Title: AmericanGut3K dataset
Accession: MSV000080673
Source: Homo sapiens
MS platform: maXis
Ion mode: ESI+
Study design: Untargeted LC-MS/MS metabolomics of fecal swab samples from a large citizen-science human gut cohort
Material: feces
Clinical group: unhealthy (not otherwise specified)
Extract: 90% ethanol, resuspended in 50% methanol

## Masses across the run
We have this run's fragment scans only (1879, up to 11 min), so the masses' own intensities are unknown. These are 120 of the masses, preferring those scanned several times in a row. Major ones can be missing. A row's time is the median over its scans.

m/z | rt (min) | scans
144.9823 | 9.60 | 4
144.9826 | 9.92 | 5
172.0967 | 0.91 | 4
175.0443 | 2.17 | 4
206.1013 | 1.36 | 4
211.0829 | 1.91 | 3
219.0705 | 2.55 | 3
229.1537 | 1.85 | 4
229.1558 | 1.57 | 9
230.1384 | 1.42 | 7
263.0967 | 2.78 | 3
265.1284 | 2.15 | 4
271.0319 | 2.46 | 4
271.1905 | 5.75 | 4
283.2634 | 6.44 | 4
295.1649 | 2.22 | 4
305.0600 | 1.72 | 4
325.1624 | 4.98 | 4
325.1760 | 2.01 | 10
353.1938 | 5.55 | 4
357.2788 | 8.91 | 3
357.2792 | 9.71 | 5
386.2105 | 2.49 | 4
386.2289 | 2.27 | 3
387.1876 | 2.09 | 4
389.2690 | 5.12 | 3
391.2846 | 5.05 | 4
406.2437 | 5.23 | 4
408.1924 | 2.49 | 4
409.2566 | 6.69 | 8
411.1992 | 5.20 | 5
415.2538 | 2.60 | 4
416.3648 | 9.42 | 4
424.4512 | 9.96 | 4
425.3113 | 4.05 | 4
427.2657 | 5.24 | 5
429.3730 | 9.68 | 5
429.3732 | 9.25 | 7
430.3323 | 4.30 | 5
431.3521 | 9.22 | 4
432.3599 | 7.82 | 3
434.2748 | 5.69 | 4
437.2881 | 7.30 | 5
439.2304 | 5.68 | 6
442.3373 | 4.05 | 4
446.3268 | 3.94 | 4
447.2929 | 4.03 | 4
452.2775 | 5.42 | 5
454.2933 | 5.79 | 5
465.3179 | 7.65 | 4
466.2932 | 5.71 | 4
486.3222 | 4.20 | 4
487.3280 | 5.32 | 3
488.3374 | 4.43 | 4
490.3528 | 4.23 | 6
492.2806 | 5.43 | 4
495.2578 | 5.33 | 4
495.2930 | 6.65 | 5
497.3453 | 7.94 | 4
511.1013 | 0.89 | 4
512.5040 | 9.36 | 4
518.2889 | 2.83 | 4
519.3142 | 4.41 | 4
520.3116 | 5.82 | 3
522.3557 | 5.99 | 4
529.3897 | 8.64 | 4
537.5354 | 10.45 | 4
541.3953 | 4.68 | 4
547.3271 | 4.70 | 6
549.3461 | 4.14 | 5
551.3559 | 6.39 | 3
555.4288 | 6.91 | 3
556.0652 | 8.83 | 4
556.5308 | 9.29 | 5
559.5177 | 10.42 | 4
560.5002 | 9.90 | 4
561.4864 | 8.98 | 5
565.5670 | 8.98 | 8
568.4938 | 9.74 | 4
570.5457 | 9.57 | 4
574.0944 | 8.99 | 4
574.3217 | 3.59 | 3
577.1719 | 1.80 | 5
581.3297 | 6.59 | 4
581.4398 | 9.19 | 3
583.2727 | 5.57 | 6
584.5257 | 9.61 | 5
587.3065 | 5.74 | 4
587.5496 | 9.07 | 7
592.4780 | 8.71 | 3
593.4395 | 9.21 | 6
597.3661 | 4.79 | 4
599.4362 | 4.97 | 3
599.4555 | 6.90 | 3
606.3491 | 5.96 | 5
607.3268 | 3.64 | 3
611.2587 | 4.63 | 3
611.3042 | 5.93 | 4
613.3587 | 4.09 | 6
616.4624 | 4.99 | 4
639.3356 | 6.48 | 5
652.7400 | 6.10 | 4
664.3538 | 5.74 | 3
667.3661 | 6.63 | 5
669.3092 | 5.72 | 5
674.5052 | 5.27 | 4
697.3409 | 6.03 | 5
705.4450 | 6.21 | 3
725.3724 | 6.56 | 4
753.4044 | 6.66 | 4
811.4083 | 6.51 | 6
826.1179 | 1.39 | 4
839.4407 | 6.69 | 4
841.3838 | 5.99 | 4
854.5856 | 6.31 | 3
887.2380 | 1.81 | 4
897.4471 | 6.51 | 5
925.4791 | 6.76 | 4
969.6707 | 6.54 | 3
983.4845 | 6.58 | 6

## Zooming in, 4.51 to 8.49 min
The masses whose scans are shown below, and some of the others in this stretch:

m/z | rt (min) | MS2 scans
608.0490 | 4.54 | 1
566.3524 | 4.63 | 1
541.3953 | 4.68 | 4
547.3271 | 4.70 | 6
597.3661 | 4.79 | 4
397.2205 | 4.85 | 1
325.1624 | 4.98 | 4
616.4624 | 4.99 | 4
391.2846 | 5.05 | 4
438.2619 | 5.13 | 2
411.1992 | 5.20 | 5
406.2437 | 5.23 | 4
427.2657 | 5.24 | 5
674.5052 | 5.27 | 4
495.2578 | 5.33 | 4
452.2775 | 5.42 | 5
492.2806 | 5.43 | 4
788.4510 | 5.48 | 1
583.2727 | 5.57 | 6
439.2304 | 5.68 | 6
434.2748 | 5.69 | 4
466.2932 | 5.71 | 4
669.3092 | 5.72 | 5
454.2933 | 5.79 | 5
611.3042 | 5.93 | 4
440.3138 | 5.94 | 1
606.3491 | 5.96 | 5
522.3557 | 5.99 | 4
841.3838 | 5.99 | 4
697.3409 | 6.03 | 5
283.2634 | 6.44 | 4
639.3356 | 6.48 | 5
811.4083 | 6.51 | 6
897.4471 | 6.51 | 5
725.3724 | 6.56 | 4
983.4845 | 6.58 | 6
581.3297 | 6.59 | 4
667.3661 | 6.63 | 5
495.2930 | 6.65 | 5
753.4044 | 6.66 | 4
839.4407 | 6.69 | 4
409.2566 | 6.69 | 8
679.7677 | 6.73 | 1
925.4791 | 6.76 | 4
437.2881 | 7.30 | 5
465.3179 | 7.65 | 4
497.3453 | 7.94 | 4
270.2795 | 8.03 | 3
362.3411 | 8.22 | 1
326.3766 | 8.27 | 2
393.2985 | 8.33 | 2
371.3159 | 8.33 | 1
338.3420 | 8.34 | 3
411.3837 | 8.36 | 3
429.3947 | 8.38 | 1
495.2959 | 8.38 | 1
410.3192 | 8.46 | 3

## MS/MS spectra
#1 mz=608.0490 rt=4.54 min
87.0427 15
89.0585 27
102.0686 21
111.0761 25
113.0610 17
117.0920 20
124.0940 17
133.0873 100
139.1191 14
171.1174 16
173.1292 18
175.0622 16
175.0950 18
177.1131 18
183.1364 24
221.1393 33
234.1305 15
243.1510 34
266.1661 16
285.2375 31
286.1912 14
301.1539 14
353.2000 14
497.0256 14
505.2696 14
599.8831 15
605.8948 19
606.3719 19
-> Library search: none. No formula scored well. By mass alone: 171.1174 C13H15+, 89.0585 C4H9O2+.

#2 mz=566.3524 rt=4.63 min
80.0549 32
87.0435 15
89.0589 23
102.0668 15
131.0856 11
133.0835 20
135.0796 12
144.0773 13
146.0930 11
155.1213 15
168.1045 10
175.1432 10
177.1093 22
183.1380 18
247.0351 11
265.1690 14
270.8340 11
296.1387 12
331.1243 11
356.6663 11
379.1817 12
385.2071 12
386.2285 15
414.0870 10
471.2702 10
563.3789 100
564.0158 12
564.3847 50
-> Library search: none. No formula scored well. By mass alone: 131.0856 C10H11+, 89.0589 C4H9O2+, 87.0435 C4H7O2+.

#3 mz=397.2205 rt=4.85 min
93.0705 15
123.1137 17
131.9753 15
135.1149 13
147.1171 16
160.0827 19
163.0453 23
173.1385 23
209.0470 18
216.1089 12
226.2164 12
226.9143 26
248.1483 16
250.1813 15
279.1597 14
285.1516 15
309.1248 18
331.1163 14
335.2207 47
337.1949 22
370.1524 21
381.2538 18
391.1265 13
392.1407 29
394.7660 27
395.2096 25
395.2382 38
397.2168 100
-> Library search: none. No formula scored well. By mass alone: 173.1385 C7H17N4O+, 147.1171 C11H15+, 93.0705 C7H9+.

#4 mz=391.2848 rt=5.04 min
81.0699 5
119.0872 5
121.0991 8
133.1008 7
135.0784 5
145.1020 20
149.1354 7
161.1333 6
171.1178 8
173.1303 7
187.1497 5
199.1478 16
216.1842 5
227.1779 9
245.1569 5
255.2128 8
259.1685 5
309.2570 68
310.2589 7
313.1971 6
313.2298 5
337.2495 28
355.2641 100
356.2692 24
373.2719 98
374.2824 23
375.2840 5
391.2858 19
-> [M+H]+ of C24H38O4. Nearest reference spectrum 12-Ketolithocholic acid, CC(CCC(=O)O)C1CCC2C3CCC4CC(O)CCC4(C)C3CC(=O)C12C; the fit is partial, so an isomer is as likely. Belongs to Lipids and lipid-like molecules > Steroids and steroid derivatives.
Annotated peaks:
m/z 391.2858 C24H39O4+ precursor
m/z 374.2824 C24H38O3+•
m/z 373.2719 C24H37O3+
m/z 355.2641 C24H35O2+
m/z 309.2570 C23H33+
m/z 259.1685 C17H23O2+
m/z 227.1779 C17H23+
m/z 199.1478 C15H19+

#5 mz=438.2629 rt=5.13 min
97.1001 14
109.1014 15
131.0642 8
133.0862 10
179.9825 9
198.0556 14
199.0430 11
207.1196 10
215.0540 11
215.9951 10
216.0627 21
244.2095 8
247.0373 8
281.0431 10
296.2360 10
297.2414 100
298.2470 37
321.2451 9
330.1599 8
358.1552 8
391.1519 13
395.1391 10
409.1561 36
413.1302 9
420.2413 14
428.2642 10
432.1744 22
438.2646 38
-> Fragments are those of a lysophosphatidylethanolamine. Mass fits LPE 15:1, C20H40NO7P, as [M+H]+.
Annotated peaks:
m/z 438.2646 C20H41NO7P+ precursor
m/z 297.2414 C18H33O3+
m/z 296.2360 C14H35NO3P+
m/z 216.0627 C5H15NO6P+
m/z 109.1014 C8H13+
m/z 97.1001 C7H13+

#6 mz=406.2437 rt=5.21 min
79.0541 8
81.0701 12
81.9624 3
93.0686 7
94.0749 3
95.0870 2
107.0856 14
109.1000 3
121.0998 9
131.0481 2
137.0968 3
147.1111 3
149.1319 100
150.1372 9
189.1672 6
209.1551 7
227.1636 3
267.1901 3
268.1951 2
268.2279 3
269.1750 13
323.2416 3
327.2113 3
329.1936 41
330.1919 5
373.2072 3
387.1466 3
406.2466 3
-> C19H36NO8+; most likely C19H32O8 as [M+NH4]+. No structure assigned. Likely class: Carboxylic acids and derivatives.
Annotated peaks:
m/z 406.2466 C19H36NO8+ precursor
m/z 330.1919 C16H28NO6+
m/z 329.1936 C17H29O6+
m/z 269.1750 C15H25O4+
m/z 149.1319 C11H17+
m/z 107.0856 C8H11+
m/z 81.0701 C6H9+
m/z 79.0541 C6H7+

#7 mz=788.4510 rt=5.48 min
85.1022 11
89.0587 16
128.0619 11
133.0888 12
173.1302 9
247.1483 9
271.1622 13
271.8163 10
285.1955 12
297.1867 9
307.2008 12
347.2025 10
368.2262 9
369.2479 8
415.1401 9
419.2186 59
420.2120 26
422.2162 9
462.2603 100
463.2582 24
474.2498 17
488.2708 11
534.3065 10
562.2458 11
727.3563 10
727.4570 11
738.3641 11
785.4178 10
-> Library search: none. No formula scored well. By mass alone: 89.0587 C4H9O2+.

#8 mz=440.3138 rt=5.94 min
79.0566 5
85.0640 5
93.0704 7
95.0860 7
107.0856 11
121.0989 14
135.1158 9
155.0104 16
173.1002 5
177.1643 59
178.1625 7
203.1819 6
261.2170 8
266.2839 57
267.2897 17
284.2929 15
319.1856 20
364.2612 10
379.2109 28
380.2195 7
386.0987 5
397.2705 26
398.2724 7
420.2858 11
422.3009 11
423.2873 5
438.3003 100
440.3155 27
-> Best ion formula, uncertain: C28H42NO3+. Another ion of the same compound would help confirm this.

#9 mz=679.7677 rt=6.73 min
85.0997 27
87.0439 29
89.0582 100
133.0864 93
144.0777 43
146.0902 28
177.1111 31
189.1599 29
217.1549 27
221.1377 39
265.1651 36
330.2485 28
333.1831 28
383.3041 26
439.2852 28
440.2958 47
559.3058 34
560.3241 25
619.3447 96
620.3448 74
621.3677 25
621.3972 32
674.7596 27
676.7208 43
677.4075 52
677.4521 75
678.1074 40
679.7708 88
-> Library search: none. No formula scored well. By mass alone: 87.0439 C4H7O2+.

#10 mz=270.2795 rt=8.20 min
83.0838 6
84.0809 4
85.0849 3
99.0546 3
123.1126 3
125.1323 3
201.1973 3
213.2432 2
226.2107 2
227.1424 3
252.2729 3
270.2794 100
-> Composition C17H36NO+; not identified further.

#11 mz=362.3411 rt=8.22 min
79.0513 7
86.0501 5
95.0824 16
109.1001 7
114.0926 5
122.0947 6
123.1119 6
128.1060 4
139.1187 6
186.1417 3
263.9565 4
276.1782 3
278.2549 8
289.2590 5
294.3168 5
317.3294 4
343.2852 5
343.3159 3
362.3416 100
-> Composition C24H44NO+; not identified further. A better scan would help confirm this.

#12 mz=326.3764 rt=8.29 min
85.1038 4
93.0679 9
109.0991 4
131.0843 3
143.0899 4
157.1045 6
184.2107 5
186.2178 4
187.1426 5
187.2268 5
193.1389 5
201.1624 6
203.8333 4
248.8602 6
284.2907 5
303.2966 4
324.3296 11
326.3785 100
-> Best ion formula, uncertain: C22H48N+. A better scan would help confirm this.

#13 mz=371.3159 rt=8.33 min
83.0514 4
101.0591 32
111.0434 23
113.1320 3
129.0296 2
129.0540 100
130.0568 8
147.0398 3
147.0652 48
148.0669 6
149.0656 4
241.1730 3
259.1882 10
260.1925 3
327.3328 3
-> Level 3: C22H42O4 | [M+H]+ | Di(2-ethylhexyl) adipate or isomer | C(CCC(=O)OCC(CC)CCCC)CC(=O)OCC(CC)CCCC. Class: Fatty Acyls.
Annotated peaks:
m/z 259.1882 C14H27O4+
m/z 147.0652 C6H11O4+
m/z 129.0540 C6H9O3+
m/z 111.0434 C6H7O2+
m/z 101.0591 C5H9O2+

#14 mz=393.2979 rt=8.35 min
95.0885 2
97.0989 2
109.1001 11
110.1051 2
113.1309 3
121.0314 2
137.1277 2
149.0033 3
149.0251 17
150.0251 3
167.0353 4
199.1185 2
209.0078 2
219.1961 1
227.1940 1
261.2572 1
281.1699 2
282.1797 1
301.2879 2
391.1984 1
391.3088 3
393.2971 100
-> Comes out with scan 13, and together they fit one molecule, C22H42O4, as [M+H]+ there and [M+Na]+ here. From this scan alone: Best ion formula, uncertain: C24H41O4+. A better scan would help confirm this.

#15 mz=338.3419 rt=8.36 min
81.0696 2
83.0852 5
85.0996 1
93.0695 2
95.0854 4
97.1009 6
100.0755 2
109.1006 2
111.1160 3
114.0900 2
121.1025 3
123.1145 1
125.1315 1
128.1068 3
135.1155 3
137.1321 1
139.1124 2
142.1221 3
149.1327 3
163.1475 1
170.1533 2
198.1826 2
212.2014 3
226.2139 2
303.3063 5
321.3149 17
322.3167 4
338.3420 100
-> Tentatively the lipid FA 22:1 amide (C22H43NO, [M+H]+).
Annotated peaks:
m/z 338.3420 C22H44NO+ precursor
m/z 321.3149 C22H41O+
m/z 212.2014 C13H26NO+
m/z 170.1533 C10H20NO+
m/z 163.1475 C12H19+
m/z 149.1327 C11H17+
m/z 142.1221 C8H16NO+
m/z 139.1124 C9H15O+
m/z 137.1321 C10H17+
m/z 135.1155 C10H15+
m/z 128.1068 C7H14NO+
m/z 125.1315 C9H17+
m/z 111.1160 C8H15+
m/z 109.1006 C8H13+
m/z 100.0755 C5H10NO+
m/z 97.1009 C7H13+
m/z 95.0854 C7H11+
m/z 93.0695 C7H9+
m/z 83.0852 C6H11+
m/z 81.0696 C6H9+

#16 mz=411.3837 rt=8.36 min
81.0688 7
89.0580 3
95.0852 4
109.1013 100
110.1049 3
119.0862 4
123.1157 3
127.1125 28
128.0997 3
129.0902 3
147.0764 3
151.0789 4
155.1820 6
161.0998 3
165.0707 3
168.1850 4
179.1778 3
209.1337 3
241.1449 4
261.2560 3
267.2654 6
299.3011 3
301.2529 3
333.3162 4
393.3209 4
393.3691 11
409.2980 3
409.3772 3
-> Composition C26H51O3+; not identified further. A better scan would help confirm this.
Annotated peaks:
m/z 333.3162 C23H41O+
m/z 127.1125 C8H15O+
m/z 109.1013 C8H13+
m/z 81.0688 C6H9+
Candidates for C26H50O3 [M+H]+, with the chance of each:
4-(oxolan-2-yl)butan-2-yl octadecanoate, CCCCCCCCCCCCCCCCCC(=O)OC(C)CCC1CCCO1, p=0.12
something else, p=0.88

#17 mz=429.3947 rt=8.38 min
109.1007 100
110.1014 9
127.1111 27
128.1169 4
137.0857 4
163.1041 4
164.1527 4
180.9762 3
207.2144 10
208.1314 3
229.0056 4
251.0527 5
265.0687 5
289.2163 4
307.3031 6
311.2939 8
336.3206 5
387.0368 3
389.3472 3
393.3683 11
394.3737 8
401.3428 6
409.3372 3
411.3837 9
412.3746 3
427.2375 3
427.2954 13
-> Composition C26H53O4+; not identified further. A better scan would help confirm this.
Annotated peaks:
m/z 411.3837 C26H51O3+
m/z 311.2939 C20H39O2+
m/z 127.1111 C8H15O+
m/z 109.1007 C8H13+

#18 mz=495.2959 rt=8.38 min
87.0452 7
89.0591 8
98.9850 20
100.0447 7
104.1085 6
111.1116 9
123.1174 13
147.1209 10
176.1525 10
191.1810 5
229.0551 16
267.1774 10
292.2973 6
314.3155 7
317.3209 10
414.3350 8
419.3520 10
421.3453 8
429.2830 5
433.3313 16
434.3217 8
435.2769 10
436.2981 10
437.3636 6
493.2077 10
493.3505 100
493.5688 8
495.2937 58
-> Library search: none. No formula scored well. By mass alone: 123.1174 C9H15+, 89.0591 C4H9O2+.

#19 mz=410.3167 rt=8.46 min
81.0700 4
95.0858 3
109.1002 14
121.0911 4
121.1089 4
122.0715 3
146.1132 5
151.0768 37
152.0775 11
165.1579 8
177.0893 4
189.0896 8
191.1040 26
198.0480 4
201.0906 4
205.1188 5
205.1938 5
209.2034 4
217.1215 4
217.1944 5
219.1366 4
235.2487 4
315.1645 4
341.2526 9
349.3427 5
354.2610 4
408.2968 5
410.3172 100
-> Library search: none. No formula scored well. By mass alone: 109.1002 C8H13+, 95.0858 C7H11+, 81.0700 C6H9+.

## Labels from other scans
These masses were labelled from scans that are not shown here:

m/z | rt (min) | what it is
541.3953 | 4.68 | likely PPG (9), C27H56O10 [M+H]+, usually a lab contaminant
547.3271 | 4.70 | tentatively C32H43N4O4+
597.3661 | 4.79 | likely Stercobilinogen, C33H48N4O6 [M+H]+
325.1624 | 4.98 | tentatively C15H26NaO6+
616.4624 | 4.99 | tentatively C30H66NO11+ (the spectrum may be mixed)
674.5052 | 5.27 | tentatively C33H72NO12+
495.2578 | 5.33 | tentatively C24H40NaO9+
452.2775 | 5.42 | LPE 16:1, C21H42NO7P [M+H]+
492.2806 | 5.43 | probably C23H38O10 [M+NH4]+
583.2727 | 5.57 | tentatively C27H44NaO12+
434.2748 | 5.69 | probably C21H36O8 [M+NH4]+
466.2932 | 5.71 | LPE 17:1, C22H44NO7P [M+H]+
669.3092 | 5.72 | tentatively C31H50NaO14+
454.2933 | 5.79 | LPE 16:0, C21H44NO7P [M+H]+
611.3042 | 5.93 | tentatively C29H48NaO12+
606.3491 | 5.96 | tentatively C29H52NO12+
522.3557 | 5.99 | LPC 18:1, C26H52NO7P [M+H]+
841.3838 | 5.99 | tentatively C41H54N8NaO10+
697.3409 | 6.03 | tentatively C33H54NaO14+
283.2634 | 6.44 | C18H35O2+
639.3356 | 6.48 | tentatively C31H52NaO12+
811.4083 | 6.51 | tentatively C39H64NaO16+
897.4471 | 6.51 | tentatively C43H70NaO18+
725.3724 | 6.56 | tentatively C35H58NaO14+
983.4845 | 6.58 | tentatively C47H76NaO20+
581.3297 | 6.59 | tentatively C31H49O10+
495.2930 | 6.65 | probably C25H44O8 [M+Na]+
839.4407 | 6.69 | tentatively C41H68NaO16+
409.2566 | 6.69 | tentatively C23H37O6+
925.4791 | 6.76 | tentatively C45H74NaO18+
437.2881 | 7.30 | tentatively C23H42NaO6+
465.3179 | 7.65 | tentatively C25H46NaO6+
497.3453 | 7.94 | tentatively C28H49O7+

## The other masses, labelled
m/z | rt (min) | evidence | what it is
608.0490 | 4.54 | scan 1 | unassigned
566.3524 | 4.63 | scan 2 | unassigned
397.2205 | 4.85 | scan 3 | unassigned
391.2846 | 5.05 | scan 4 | tentatively 12-Ketolithocholic acid or an isomer, C24H38O4 [M+H]+
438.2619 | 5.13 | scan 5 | LPE 15:1, C20H40NO7P [M+H]+
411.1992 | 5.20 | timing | probably [M+Na]+ of the molecule that gives 406.2437 (C19H32O8)
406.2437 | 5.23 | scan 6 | probably C19H32O8 [M+NH4]+
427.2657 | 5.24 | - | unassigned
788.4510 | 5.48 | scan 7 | unassigned
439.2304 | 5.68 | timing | probably [M+Na]+ of the molecule that gives 434.2748 (C21H36O8)
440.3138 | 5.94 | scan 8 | tentatively C28H42NO3+
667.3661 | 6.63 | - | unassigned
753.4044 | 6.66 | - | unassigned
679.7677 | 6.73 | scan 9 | unassigned
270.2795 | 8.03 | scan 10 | probably C17H36NO+
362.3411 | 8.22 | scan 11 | probably C24H44NO+
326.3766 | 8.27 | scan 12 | tentatively C22H48N+
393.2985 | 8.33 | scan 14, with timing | tentatively C24H41O4+, though it may just be [M+Na]+ of the molecule that gives 371.3159 (tentatively Di(2-ethylhexyl) adipate or an isomer), usually a lab contaminant
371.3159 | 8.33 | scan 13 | tentatively Di(2-ethylhexyl) adipate or an isomer, C22H42O4 [M+H]+, usually a lab contaminant
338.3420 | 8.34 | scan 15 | tentatively FA 22:1 amide, C22H43NO [M+H]+, usually a lab contaminant
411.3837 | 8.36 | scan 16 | probably C26H51O3+
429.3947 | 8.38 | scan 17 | probably C26H53O4+
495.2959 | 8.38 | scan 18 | unassigned
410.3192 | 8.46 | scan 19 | unassigned

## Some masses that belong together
- At 5.23 min, 2 masses probably come from one molecule, C19H32O8: 406.2437 [M+NH4]+ and 411.1992 [M+Na]+.
- At 5.69 min, 2 masses probably come from one molecule, C21H36O8: 434.2748 [M+NH4]+ and 439.2304 [M+Na]+.